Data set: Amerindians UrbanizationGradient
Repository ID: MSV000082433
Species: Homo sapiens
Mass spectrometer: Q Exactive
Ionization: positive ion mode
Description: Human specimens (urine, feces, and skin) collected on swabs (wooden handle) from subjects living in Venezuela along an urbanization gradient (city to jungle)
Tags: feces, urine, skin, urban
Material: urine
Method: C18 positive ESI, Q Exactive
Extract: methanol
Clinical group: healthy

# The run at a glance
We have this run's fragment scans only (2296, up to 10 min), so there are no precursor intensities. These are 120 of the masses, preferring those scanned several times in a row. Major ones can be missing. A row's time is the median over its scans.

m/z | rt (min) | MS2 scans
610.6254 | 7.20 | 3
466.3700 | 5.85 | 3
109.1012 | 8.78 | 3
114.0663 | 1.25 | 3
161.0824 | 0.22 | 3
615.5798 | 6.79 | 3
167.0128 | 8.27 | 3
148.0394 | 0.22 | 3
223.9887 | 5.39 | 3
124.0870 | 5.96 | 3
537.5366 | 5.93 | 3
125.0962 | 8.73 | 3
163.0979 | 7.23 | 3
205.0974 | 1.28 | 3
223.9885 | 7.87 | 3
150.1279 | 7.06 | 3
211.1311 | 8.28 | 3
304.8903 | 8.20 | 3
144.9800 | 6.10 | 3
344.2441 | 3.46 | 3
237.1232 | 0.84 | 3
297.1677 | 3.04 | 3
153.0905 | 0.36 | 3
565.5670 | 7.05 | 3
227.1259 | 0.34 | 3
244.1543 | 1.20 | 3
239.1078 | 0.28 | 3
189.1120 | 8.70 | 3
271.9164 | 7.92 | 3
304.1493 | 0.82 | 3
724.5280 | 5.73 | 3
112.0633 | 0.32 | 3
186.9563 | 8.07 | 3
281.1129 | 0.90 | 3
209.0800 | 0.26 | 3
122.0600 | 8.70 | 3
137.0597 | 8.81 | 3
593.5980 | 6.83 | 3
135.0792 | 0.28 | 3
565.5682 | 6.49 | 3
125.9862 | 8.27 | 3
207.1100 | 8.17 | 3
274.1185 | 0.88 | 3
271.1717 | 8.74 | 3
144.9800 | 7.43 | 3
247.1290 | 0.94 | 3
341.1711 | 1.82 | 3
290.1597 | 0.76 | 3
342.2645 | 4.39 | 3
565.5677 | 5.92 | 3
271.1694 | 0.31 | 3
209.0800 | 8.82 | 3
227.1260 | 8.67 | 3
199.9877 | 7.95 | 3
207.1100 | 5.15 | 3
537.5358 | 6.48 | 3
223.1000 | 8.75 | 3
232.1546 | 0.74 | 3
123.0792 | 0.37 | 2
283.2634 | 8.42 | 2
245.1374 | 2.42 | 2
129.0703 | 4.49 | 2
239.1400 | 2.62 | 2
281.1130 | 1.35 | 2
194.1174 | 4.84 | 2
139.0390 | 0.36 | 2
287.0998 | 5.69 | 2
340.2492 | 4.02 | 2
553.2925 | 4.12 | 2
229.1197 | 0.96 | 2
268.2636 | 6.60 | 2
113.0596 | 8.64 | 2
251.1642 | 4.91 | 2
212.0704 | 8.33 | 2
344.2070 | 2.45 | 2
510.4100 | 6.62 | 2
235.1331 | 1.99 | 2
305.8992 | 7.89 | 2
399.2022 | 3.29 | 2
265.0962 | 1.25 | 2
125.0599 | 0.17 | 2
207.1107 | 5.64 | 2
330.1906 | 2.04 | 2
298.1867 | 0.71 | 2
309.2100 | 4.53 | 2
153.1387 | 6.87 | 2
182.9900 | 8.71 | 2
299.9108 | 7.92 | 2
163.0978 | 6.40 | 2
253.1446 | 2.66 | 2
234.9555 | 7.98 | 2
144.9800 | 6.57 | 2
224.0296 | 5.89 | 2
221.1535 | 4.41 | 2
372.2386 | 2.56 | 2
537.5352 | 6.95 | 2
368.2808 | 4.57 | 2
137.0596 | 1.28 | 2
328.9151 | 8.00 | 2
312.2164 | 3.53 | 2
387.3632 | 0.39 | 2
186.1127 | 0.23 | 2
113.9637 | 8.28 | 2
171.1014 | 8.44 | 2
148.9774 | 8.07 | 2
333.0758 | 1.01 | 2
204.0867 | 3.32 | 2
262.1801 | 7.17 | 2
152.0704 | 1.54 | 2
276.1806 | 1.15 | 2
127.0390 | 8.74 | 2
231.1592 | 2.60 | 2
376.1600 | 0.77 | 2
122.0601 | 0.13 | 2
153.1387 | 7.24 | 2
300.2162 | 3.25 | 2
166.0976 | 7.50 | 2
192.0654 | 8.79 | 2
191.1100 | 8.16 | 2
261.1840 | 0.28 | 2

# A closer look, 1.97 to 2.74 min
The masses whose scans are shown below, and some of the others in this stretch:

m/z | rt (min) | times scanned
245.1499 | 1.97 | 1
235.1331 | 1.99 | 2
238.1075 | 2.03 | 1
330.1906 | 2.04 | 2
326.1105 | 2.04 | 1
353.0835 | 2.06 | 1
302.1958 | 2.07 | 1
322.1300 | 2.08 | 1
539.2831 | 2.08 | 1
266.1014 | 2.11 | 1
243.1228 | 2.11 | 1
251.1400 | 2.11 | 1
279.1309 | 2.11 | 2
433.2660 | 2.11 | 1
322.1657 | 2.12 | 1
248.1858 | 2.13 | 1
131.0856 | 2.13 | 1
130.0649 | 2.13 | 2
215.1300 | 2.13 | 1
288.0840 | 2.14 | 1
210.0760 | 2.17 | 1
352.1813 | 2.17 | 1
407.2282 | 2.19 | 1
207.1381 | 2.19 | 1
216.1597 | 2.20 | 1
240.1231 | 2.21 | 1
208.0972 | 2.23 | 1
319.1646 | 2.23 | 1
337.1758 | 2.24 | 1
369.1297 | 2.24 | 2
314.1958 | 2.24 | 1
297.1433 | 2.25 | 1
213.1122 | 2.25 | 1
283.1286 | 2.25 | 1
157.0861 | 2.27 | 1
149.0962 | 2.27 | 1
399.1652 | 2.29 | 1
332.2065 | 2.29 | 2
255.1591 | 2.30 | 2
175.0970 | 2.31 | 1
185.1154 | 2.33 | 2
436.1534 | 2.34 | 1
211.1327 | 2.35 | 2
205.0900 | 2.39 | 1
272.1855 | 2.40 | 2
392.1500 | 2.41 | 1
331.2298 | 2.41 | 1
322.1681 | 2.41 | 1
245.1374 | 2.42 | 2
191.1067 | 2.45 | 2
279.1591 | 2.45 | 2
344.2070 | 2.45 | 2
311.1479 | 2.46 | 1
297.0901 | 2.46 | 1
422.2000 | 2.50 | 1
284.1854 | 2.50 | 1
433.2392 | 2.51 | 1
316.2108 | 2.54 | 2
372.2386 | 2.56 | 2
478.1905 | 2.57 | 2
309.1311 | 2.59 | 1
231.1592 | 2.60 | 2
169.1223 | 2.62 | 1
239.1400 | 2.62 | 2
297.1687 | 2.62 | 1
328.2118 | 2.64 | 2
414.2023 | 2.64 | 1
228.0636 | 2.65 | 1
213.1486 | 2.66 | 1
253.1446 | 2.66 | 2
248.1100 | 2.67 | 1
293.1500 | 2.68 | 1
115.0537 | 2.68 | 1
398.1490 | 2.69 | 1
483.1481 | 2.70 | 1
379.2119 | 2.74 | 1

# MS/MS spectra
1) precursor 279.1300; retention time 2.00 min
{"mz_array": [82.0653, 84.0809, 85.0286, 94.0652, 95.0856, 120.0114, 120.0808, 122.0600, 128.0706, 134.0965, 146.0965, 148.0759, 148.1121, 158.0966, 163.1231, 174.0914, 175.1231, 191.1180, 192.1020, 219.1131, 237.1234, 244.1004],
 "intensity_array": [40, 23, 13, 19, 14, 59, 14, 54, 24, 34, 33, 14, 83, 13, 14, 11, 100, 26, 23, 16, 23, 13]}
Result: Fragments with one fitting formula: 163.1231 C10H15N2+, 148.1121 C10H14N+, 134.0965 C9H12N+, 120.0808 C8H10N+, 95.0856 C7H11+, 94.0652 C6H8N+, 85.0286 C4H5O2+, 84.0809 C5H10N+, 82.0653 C5H8N+. Possible markers: 84.0809 (lysine or pipecolate immonium).

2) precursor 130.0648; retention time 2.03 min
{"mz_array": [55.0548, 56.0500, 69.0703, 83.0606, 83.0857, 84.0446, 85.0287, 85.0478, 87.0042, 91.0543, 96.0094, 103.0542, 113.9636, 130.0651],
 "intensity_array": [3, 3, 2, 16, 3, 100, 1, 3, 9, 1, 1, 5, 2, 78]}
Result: Ion formula probably C9H8N+. Possibly formed in the source. Some main peaks are unassigned, so the spectrum may be mixed.

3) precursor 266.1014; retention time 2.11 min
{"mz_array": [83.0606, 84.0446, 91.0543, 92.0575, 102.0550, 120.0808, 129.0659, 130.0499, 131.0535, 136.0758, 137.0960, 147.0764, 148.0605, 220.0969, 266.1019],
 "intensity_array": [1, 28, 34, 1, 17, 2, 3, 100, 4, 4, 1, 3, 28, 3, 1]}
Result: Level 2: N-Phenylacetylglutamic acid | C13H15NO5 | [M+H]+ | C(=O)(Cc1ccccc1)NC(CCC(=O)O)C(=O)O A positional isomer or stereoisomer could give the same spectrum.
Fragment ions:
266.1019 = precursor
220.0969 = C12H14NO3+
148.0605 = C5H10NO4+ (piece *NC(CCC(=O)O)C(=O)O)
130.0499 = C5H8NO3+
102.0550 = C4H8NO2+
91.0543 = C7H7+ benzyl/tropylium
84.0446 = C4H6NO+

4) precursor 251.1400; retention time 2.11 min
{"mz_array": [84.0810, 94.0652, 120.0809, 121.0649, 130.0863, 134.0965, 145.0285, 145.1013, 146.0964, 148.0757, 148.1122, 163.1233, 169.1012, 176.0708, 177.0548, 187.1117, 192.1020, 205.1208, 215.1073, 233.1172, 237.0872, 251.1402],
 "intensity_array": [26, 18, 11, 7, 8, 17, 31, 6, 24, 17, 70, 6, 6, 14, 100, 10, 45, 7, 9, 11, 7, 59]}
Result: Ion formula probably C13H19N2O3+. Estimated probability 0.67.
Fragment ions:
251.1402 = precursor
192.1020 = C11H14NO2+
177.0548 = C10H9O3+
176.0708 = C10H10NO2+
163.1233 = C10H15N2+
148.1122 = C10H14N+
148.0757 = C9H10NO+
146.0964 = C10H12N+
145.1013 = C11H13+
134.0965 = C9H12N+
130.0863 = C6H12NO2+
121.0649 = C8H9O+
120.0809 = C8H10N+
94.0652 = C6H8N+
84.0810 = C5H10N+
Structure candidates for C13H18N2O3 [M+H]+, most likely first:
COc1cc(C=CC(=O)NCCCN)ccc1O: 0.33
not listed: 0.67

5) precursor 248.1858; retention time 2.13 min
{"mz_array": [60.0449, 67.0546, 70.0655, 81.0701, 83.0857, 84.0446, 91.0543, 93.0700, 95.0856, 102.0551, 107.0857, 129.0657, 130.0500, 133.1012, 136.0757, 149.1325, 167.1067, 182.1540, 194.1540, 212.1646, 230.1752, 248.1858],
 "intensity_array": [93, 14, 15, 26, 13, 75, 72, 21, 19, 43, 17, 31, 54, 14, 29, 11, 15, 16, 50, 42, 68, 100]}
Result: A weak lead: SPB 12:1;O4, C12H25NO4, [M+H]+. Estimated probability 0.56.
Fragment ions:
248.1858 = precursor
230.1752 = C12H24NO3+
212.1646 = C12H22NO2+
194.1540 = C12H20NO+
182.1540 = C11H20NO+
167.1067 = C10H15O2+
149.1325 = C11H17+
136.0757 = C8H10NO+
133.1012 = C10H13+
130.0500 = C5H8NO3+
107.0857 = C8H11+
102.0551 = C4H8NO2+
95.0856 = C7H11+
93.0700 = C7H9+
91.0543 = C7H7+
84.0446 = C4H6NO+
83.0857 = C6H11+
81.0701 = C6H9+
70.0655 = C4H8N+
67.0546 = C5H7+
60.0449 = C2H6NO+

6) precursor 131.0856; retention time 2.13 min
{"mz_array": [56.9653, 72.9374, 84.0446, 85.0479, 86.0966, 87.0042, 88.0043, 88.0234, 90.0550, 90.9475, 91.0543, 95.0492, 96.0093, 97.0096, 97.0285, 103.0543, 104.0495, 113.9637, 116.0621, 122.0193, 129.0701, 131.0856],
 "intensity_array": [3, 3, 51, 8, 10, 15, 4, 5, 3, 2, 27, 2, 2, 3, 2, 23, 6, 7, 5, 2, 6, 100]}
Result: Precursor loses C2H4 to 103.0543. Fragments with one fitting formula: 129.0701 C10H9+, 103.0543 C8H7+, 91.0543 C7H7+. Possible markers: 91.0543 (benzyl or tropylium).

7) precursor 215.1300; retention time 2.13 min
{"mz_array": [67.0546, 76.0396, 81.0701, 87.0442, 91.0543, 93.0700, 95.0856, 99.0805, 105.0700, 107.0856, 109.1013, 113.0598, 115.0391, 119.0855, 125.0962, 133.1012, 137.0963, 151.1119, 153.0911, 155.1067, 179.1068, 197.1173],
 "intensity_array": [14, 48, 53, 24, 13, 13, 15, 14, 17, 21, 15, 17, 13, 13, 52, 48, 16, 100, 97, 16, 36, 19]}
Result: Fragments with one fitting formula: 151.1119 C10H15O+, 137.0963 C9H13O+, 109.1013 C8H13+, 107.0856 C8H11+, 95.0856 C7H11+, 93.0700 C7H9+, 81.0701 C6H9+, 67.0546 C5H7+.

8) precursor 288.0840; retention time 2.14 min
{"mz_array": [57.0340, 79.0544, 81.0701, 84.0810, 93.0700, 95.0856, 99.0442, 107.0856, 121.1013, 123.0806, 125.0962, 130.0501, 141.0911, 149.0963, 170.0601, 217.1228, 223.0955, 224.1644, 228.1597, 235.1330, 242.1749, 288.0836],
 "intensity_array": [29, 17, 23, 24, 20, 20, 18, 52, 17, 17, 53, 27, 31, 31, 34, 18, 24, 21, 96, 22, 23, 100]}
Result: Elutes with scan 3, and the two masses fit one molecule, C13H15NO5, as [M+H]+ there and [M+Na]+ here. That would make the ion C13H15NNaO5+.
Fragment ions:
288.0836 = precursor
223.0955 = C12H15O4+
170.0601 = C11H8NO+
149.0963 = C10H13O+
141.0911 = C8H13O2+
130.0501 = C5H8NO3+
125.0962 = C8H13O+
123.0806 = C8H11O+
121.1013 = C9H13+
107.0856 = C8H11+
99.0442 = C5H7O2+
95.0856 = C7H11+
93.0700 = C7H9+
84.0810 = C5H10N+
81.0701 = C6H9+
79.0544 = C6H7+
57.0340 = C3H5O+

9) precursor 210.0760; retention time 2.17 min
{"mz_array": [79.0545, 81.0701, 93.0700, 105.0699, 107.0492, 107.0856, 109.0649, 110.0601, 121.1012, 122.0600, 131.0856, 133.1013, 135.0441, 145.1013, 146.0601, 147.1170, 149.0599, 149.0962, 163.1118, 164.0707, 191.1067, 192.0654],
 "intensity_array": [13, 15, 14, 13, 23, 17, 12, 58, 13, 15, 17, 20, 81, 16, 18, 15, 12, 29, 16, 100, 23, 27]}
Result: Ion C10H12NO4+, likely [M+H]+ of C10H11NO4; structure open. Estimated probability 1.00.
Fragment ions:
192.0654 = C10H10NO3+
164.0707 = C9H10NO2+
149.0599 = C9H9O2+
146.0601 = C9H8NO+
135.0441 = C8H7O2+
122.0600 = C7H8NO+
110.0601 = C6H8NO+
109.0649 = C7H9O+
107.0856 = C8H11+
107.0492 = C7H7O+
105.0699 = C8H9+
93.0700 = C7H9+
81.0701 = C6H9+
79.0545 = C6H7+

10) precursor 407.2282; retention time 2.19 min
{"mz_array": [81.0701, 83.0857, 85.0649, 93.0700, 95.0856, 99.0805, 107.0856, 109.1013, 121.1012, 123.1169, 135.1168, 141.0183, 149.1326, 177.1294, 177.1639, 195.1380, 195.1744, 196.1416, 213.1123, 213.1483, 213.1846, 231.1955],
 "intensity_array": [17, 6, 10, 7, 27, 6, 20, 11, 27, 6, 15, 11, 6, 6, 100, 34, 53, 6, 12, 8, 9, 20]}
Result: Ion C19H35O9+, likely [M+H]+ of C19H34O9; structure open. Estimated probability 0.96.
Fragment ions:
231.1955 = C13H27O3+
213.1846 = C13H25O2+
213.1483 = C12H21O3+
213.1123 = C11H17O4+
195.1744 = C13H23O+
195.1380 = C12H19O2+
177.1639 = C13H21+
149.1326 = C11H17+
141.0183 = C6H5O4+
135.1168 = C10H15+
123.1169 = C9H15+
121.1012 = C9H13+
109.1013 = C8H13+
107.0856 = C8H11+
99.0805 = C6H11O+
95.0856 = C7H11+
93.0700 = C7H9+
85.0649 = C5H9O+
83.0857 = C6H11+
81.0701 = C6H9+

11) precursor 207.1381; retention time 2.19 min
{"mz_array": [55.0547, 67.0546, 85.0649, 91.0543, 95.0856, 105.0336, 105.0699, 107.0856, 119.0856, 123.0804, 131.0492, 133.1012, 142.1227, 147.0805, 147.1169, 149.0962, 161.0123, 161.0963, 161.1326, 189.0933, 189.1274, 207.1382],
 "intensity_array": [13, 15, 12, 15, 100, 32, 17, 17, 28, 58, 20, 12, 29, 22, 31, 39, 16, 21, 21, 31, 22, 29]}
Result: Ion formula C13H19O2+; adduct and structure open. Estimated probability 1.00.
Fragment ions:
207.1382 = precursor
189.1274 = C13H17O+
161.1326 = C12H17+
161.0963 = C11H13O+
149.0962 = C10H13O+
147.1169 = C11H15+
147.0805 = C10H11O+
133.1012 = C10H13+
123.0804 = C8H11O+
119.0856 = C9H11+
107.0856 = C8H11+
105.0699 = C8H9+
105.0336 = C7H5O+
95.0856 = C7H11+
91.0543 = C7H7+
85.0649 = C5H9O+
67.0546 = C5H7+
55.0547 = C4H7+

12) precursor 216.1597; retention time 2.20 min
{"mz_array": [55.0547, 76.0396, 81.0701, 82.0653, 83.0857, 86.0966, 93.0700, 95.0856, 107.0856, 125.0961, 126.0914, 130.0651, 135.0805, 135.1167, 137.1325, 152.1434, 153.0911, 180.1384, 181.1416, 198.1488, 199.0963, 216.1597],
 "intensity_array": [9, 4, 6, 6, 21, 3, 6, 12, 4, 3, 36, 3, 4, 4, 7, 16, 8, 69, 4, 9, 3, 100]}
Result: Ion formula C11H22NO3+; adduct and structure open. Estimated probability 1.00.
Fragment ions:
216.1597 = precursor
198.1488 = C11H20NO2+
180.1384 = C11H18NO+
153.0911 = C9H13O2+
152.1434 = C10H18N+
137.1325 = C10H17+
135.1167 = C10H15+
135.0805 = C9H11O+
126.0914 = C7H12NO+
125.0961 = C8H13O+
107.0856 = C8H11+
95.0856 = C7H11+
93.0700 = C7H9+
86.0966 = C5H12N+
83.0857 = C6H11+
82.0653 = C5H8N+
81.0701 = C6H9+
76.0396 = C2H6NO2+
55.0547 = C4H7+

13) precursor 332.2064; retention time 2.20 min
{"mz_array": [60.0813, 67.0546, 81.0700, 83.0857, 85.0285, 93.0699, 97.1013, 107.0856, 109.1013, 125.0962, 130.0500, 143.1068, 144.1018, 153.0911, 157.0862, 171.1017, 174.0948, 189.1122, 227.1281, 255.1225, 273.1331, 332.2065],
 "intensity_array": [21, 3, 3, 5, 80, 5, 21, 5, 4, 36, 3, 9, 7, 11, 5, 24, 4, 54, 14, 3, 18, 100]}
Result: acylcarnitine; CAR 9:1;O2; C16H29NO6; [M+H]+. The places of the oxygens and of any double bond are not determined.
Fragment ions:
332.2065 = precursor
273.1331 = C13H21O6+
255.1225 = C13H19O5+
227.1281 = C12H19O4+
189.1122 = C9H17O4+
171.1017 = C9H15O3+
157.0862 = C8H13O3+
153.0911 = C9H13O2+
144.1018 = C7H14NO2+
143.1068 = C8H15O2+
125.0962 = C8H13O+
109.1013 = C8H13+
107.0856 = C8H11+
97.1013 = C7H13+
93.0699 = C7H9+
85.0285 = C4H5O2+
83.0857 = C6H11+
67.0546 = C5H7+
60.0813 = C3H10N+

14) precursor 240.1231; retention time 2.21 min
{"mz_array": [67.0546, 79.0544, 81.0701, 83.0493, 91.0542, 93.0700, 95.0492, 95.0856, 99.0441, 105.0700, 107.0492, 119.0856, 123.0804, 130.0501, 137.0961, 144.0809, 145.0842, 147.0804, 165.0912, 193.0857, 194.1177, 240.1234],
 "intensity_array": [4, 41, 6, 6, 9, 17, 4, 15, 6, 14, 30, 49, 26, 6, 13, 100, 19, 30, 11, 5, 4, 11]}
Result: Ion C12H18NO4+, likely [M+H]+ of C12H17NO4; structure open. Estimated probability 0.73.
Fragment ions:
240.1234 = precursor
194.1177 = C11H16NO2+
193.0857 = C11H13O3+
165.0912 = C10H13O2+
147.0804 = C10H11O+
144.0809 = C10H10N+
137.0961 = C9H13O+
130.0501 = C5H8NO3+
123.0804 = C8H11O+
119.0856 = C9H11+
107.0492 = C7H7O+
105.0700 = C8H9+
99.0441 = C5H7O2+
95.0856 = C7H11+
95.0492 = C6H7O+
93.0700 = C7H9+
91.0542 = C7H7+
83.0493 = C5H7O+
81.0701 = C6H9+
79.0544 = C6H7+
67.0546 = C5H7+

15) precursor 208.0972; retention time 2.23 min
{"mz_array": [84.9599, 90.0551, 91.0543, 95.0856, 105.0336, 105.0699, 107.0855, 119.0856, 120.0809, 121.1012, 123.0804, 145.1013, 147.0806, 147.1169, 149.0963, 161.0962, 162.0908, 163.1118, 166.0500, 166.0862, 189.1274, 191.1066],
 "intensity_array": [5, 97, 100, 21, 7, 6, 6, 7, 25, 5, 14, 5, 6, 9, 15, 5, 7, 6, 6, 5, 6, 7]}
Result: Ion C11H14NO3+, likely [M+H]+ of C11H13NO3; structure open. Estimated probability 0.98.
Fragment ions:
166.0862 = C9H12NO2+
166.0500 = C8H8NO3+
162.0908 = C10H12NO+
149.0963 = C10H13O+
147.0806 = C10H11O+
123.0804 = C8H11O+
121.1012 = C9H13+
120.0809 = C8H10N+
119.0856 = C9H11+
107.0855 = C8H11+
105.0699 = C8H9+
105.0336 = C7H5O+
95.0856 = C7H11+
91.0543 = C7H7+
90.0551 = C3H8NO2+
Structure candidates for C11H13NO3 [M+H]+, most likely first:
phenylacetylalanine, CC(NC(=O)Cc1ccccc1)C(=O)O: 0.20
not listed: 0.80

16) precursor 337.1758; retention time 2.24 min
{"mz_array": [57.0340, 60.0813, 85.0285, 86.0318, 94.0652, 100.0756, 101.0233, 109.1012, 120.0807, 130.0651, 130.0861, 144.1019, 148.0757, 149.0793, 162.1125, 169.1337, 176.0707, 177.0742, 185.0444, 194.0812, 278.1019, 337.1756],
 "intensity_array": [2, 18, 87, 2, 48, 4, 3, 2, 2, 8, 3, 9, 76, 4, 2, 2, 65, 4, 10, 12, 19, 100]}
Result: Ion C17H25N2O5+, likely [M+H]+ of C17H24N2O5; structure open. Estimated probability 0.90.
Fragment ions:
337.1756 = precursor
278.1019 = C14H16NO5+
194.0812 = C10H12NO3+
185.0444 = C8H9O5+
176.0707 = C10H10NO2+
148.0757 = C9H10NO+
144.1019 = C7H14NO2+
130.0651 = C9H8N+
100.0756 = C5H10NO+
94.0652 = C6H8N+
85.0285 = C4H5O2+
60.0813 = C3H10N+
Structure candidates for C17H24N2O5 [M+H]+, most likely first:
C[N+](C)(C)CC(CC(=O)[O-])OC(=O)CCC(=O)Nc1ccccc1 (in silico): 0.22
not listed: 0.78

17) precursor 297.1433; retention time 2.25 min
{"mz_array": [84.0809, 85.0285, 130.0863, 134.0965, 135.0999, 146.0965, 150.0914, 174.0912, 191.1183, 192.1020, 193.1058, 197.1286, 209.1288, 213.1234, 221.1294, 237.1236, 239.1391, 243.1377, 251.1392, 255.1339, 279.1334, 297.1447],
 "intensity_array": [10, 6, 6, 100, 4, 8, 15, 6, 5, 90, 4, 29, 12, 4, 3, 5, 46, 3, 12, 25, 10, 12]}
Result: Ion C14H21N2O5+, likely [M+H]+ of C14H20N2O5; structure open. Estimated probability 0.98. Class: Carboxylic acids and derivatives.
Fragment ions:
297.1447 = precursor
279.1334 = C14H19N2O4+
255.1339 = C12H19N2O4+
251.1392 = C13H19N2O3+
239.1391 = C12H19N2O3+
237.1236 = C12H17N2O3+
209.1288 = C11H17N2O2+
197.1286 = C10H17N2O2+
192.1020 = C11H14NO2+
191.1183 = C11H15N2O+
174.0912 = C11H12NO+
150.0914 = C9H12NO+
146.0965 = C10H12N+
134.0965 = C9H12N+
130.0863 = C6H12NO2+
85.0285 = C4H5O2+
84.0809 = C5H10N+
Structure candidates for C14H20N2O5 [M+H]+, most likely first:
CC(=O)NC(CCCCn1cccc1C(=O)CO)C(=O)O (in silico): 0.11
CC(=O)NC(CCCCn1c(C=O)ccc1CO)C(=O)O (in silico): 0.03
not listed: 0.86

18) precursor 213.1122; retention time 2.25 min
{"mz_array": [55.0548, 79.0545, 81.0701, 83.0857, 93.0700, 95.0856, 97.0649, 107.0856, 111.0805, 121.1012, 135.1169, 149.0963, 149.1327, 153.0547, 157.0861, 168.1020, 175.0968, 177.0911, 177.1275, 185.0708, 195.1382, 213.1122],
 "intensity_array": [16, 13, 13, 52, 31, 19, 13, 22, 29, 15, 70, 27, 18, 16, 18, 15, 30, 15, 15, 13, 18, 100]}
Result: Ion formula C11H17O4+; adduct and structure open. Estimated probability 1.00.
Fragment ions:
213.1122 = precursor
177.0911 = C11H13O2+
175.0968 = C8H15O4+
157.0861 = C8H13O3+
153.0547 = C8H9O3+
149.0963 = C10H13O+
135.1169 = C10H15+
121.1012 = C9H13+
111.0805 = C7H11O+
107.0856 = C8H11+
97.0649 = C6H9O+
95.0856 = C7H11+
93.0700 = C7H9+
83.0857 = C6H11+
81.0701 = C6H9+
79.0545 = C6H7+
55.0548 = C4H7+

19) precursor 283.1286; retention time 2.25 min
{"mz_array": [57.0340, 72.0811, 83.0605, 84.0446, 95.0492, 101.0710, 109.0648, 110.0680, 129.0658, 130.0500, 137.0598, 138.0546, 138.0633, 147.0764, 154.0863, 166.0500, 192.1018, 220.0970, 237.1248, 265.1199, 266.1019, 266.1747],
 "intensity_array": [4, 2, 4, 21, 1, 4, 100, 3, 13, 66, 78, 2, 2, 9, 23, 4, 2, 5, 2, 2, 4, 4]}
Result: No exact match. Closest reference: a known compound, CC=CC=CC(=O)NC(CCC(N)=O)C(=O)O ([M+H]+ 241.1183), shifted by +42.0106 (+C2H2O). Formula C13H18N2O5, [M+H]+. The link is tentative.
Fragment ions:
266.1019 = C13H16NO5+
237.1248 = C12H17N2O3+
154.0863 = C8H12NO2+
147.0764 = C5H11N2O3+
137.0598 = C8H9O2+
130.0500 = C5H8NO3+
129.0658 = C5H9N2O2+
109.0648 = C7H9O+
101.0710 = C4H9N2O+
95.0492 = C6H7O+
84.0446 = C4H6NO+
83.0605 = C4H7N2+
57.0340 = C3H5O+

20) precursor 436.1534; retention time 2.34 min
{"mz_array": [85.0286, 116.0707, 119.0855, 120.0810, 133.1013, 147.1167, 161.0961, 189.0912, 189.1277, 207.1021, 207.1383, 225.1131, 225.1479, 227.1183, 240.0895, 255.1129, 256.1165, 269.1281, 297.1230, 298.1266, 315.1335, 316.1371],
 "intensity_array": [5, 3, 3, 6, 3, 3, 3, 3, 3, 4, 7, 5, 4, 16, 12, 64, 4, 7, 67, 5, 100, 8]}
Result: Ranked ion formulas (unconfirmed): C20H26N3O6S+ 0.58. Top candidate: [M+H]+ of C20H25N3O6S. Assuming C20H26N3O6S+: assigned ions: 315.1335 C17H19N2O4+, 297.1230 C17H17N2O3+, 269.1281 C16H17N2O2+, 255.1129 C15H15N2O2+, 227.1183 C14H15N2O+, 225.1479 C13H21O3+, 225.1131 C12H17O4+, 207.1383 C13H19O2+, 207.1021 C12H15O3+, 120.0810 C8H10N+, 85.0286 C4H5O2+.

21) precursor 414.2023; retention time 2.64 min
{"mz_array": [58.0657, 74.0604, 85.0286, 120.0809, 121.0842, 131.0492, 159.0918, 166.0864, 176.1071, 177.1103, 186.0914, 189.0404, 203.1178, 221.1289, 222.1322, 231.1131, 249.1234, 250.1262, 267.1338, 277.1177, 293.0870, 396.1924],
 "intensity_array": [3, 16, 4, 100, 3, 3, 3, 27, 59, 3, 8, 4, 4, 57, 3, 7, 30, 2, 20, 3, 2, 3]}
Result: Likely Phe-Thr-Phe, CC(O)C(NC(=O)C(N)Cc1ccccc1)C(=O)NC(Cc1ccccc1)C(=O)O or a close isomer (C22H27N3O5, [M+H]+). Estimated probability 0.75.
Fragment ions:
267.1338 = C13H19N2O4+
249.1234 = C13H17N2O3+
231.1131 = C13H15N2O2+
221.1289 = C12H17N2O2+
186.0914 = C12H12NO+
176.1071 = C11H14NO+
166.0864 = C9H12NO2+
120.0809 = C8H10N+
85.0286 = C4H5O2+
74.0604 = C3H8NO+

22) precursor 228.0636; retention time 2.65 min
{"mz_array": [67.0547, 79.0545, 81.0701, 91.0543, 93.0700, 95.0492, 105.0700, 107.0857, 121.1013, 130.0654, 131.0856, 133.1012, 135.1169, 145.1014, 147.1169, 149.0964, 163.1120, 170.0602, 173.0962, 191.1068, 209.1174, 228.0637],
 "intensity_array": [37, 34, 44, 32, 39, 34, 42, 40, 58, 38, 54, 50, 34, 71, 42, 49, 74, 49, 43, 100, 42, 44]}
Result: Ion formula probably C11H11NNaO3+. Another ion of the same compound would help confirm this.

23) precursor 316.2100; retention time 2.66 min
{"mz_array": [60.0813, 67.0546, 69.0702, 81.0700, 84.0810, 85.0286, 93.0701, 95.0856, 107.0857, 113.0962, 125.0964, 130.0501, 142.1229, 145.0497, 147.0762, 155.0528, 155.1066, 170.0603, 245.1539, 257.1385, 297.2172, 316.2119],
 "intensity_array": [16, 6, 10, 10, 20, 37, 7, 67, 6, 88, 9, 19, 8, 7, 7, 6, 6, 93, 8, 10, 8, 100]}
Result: Ion formula probably C16H30NO5+. This scan alone may not settle the call. Estimated probability 0.73.
Fragment ions:
316.2119 = precursor
257.1385 = C13H21O5+
245.1539 = C16H21O2+
155.1066 = C9H15O2+
145.0497 = C6H9O4+
142.1229 = C8H16NO+
130.0501 = C5H8NO3+
125.0964 = C8H13O+
113.0962 = C7H13O+
107.0857 = C8H11+
95.0856 = C7H11+
93.0701 = C7H9+
85.0286 = C4H5O2+
84.0810 = C5H10N+
81.0700 = C6H9+
69.0702 = C5H9+
67.0546 = C5H7+
60.0813 = C3H10N+

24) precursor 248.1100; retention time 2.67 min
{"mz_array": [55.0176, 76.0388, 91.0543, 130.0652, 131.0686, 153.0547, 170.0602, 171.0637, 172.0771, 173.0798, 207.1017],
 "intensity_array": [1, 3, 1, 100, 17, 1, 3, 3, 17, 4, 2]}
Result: Fragments with one fitting formula: 130.0652 C9H8N+. Possible markers: 130.0652 (indole methylene). Ranked ion formulas (unconfirmed): C14H18NOS+ 0.30.

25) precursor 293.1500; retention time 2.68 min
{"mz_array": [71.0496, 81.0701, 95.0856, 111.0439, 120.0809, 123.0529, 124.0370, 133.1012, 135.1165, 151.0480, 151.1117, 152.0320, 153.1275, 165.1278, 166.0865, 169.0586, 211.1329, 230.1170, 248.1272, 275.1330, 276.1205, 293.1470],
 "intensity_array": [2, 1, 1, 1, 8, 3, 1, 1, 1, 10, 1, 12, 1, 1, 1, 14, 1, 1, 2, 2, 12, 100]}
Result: Fragments with one fitting formula: 165.1278 C11H17O+, 135.1165 C10H15+, 133.1012 C10H13+, 120.0809 C8H10N+, 95.0856 C7H11+, 81.0701 C6H9+, 71.0496 C4H7O+. Possible markers: 120.0809 (phenylalanine immonium).

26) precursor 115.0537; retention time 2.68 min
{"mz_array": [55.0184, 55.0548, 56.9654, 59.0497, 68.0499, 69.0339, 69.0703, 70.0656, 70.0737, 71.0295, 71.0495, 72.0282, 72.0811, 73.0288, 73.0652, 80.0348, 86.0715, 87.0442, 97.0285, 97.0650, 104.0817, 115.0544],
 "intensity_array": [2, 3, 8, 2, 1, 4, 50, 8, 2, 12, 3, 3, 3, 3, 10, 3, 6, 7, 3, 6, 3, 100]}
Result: Unknown.

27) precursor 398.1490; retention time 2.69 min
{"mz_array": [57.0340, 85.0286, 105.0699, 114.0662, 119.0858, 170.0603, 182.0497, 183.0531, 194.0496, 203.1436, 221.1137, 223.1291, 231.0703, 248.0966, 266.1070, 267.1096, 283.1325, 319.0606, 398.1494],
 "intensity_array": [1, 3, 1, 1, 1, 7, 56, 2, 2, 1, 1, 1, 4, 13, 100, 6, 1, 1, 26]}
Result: [M+H]+ of C16H23N5O5S; best candidate, uncertain: 2-Methylthioribosyl-trans-zeatin, CSc1nc(NCC=C(C)CO)c2ncn(C3OC(CO)C(O)C3O)c2n1. Estimated probability 0.70.
Fragment ions:
398.1494 = precursor
266.1070 = C11H16N5OS+
231.0703 = C11H11N4S+
182.0497 = C6H8N5S+
Structure candidates for C16H23N5O5S [M+H]+, most likely first:
2-Methylthioribosyl-trans-zeatin, CSc1nc(NCC=C(C)CO)c2ncn(C3OC(CO)C(O)C3O)c2n1: 0.70
not listed: 0.30

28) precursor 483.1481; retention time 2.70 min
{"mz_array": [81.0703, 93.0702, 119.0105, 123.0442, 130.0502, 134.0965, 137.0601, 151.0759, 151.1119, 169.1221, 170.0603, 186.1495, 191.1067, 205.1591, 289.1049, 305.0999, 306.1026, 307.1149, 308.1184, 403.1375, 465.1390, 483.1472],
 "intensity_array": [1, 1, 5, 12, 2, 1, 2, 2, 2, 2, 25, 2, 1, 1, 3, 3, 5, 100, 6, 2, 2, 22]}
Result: Ion formula probably C20H28NaO12+. This scan alone may not settle the call. Estimated probability 0.74.
Fragment ions:
483.1472 = precursor
307.1149 = C14H20NaO6+
123.0442 = C7H7O2+
119.0105 = C5H4NaO2+

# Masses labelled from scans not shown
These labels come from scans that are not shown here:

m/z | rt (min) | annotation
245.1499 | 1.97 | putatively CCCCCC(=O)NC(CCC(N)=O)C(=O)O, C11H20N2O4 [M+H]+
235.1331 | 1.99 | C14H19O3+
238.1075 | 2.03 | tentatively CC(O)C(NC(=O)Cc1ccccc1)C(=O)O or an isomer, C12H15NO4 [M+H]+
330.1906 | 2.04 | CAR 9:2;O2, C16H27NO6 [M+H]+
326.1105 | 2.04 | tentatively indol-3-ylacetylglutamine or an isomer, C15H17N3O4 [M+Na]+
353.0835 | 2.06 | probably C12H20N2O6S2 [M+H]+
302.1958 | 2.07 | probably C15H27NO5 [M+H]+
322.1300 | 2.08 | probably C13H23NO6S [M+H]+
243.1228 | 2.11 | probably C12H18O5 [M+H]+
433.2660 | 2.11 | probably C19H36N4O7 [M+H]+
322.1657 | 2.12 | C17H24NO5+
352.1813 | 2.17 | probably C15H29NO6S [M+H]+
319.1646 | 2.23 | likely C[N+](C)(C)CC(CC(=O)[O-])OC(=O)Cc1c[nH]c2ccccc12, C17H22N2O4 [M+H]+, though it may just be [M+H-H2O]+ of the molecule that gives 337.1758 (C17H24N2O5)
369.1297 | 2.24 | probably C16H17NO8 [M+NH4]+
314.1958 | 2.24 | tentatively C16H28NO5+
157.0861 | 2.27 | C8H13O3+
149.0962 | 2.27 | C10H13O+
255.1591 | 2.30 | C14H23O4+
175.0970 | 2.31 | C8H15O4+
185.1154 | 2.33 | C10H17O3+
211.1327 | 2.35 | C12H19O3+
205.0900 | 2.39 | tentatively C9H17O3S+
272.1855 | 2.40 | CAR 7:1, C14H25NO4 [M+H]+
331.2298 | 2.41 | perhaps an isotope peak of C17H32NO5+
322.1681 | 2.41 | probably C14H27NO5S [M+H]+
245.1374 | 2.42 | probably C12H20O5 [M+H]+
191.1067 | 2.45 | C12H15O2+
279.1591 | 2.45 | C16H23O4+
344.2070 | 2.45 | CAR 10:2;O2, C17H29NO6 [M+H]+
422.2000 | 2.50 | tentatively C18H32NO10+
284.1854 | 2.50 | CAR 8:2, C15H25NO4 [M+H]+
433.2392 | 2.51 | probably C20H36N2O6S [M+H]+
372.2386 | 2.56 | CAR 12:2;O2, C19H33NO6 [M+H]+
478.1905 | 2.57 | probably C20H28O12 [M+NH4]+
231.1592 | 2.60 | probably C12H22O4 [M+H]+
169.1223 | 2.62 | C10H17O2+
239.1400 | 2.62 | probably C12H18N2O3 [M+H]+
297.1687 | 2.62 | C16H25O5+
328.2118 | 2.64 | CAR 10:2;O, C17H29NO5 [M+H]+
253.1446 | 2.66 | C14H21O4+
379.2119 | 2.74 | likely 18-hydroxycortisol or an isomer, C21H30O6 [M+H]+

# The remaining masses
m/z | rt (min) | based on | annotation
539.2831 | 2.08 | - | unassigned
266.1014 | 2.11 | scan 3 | putatively N-Phenylacetylglutamic acid, C13H15NO5 [M+H]+
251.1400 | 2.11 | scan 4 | tentatively C13H19N2O3+
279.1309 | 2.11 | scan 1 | unassigned
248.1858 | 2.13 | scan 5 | tentatively SPB 12:1;O4, C12H25NO4 [M+H]+
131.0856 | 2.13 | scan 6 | unassigned
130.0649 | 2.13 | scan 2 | tentatively C9H8N+ (the spectrum may be mixed)
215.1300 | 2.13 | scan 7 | unassigned
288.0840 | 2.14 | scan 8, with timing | probably [M+Na]+ of the molecule that gives 266.1014 (putatively N-Phenylacetylglutamic acid)
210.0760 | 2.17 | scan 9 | probably C10H11NO4 [M+H]+
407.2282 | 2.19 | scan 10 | probably C19H34O9 [M+H]+
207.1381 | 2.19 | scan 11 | C13H19O2+
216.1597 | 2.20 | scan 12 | C11H22NO3+
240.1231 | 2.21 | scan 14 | probably C12H17NO4 [M+H]+
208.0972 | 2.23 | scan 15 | probably C11H13NO3 [M+H]+
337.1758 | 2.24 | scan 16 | probably C17H24N2O5 [M+H]+
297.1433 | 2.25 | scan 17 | probably C14H20N2O5 [M+H]+
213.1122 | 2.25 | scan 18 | C11H17O4+
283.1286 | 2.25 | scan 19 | probably C13H18N2O5 [M+H]+
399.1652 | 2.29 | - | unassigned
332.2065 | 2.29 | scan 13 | CAR 9:1;O2, C16H29NO6 [M+H]+
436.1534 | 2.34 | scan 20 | unassigned
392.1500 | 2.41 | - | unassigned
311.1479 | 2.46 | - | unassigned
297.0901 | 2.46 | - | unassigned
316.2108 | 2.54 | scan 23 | tentatively C16H30NO5+
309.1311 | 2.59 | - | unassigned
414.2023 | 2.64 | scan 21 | likely Phe-Thr-Phe or an isomer, C22H27N3O5 [M+H]+
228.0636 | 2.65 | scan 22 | tentatively C11H11NNaO3+
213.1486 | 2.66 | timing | probably [M+H-H2O]+ of the molecule that gives 231.1592 (C12H22O4)
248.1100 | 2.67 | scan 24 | unassigned
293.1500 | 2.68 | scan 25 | unassigned
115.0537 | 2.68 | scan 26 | unassigned
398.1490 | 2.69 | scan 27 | tentatively 2-Methylthioribosyl-trans-zeatin, C16H23N5O5S [M+H]+
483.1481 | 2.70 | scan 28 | tentatively C20H28NaO12+

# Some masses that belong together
- At 2.11 min, 2 masses probably come from one molecule, putatively N-Phenylacetylglutamic acid (C13H15NO5): 266.1014 [M+H]+ and 288.0840 [M+Na]+.
- At 2.60 min, 2 masses probably come from one molecule, C12H22O4: 231.1592 [M+H]+ and 213.1486 [M+H-H2O]+.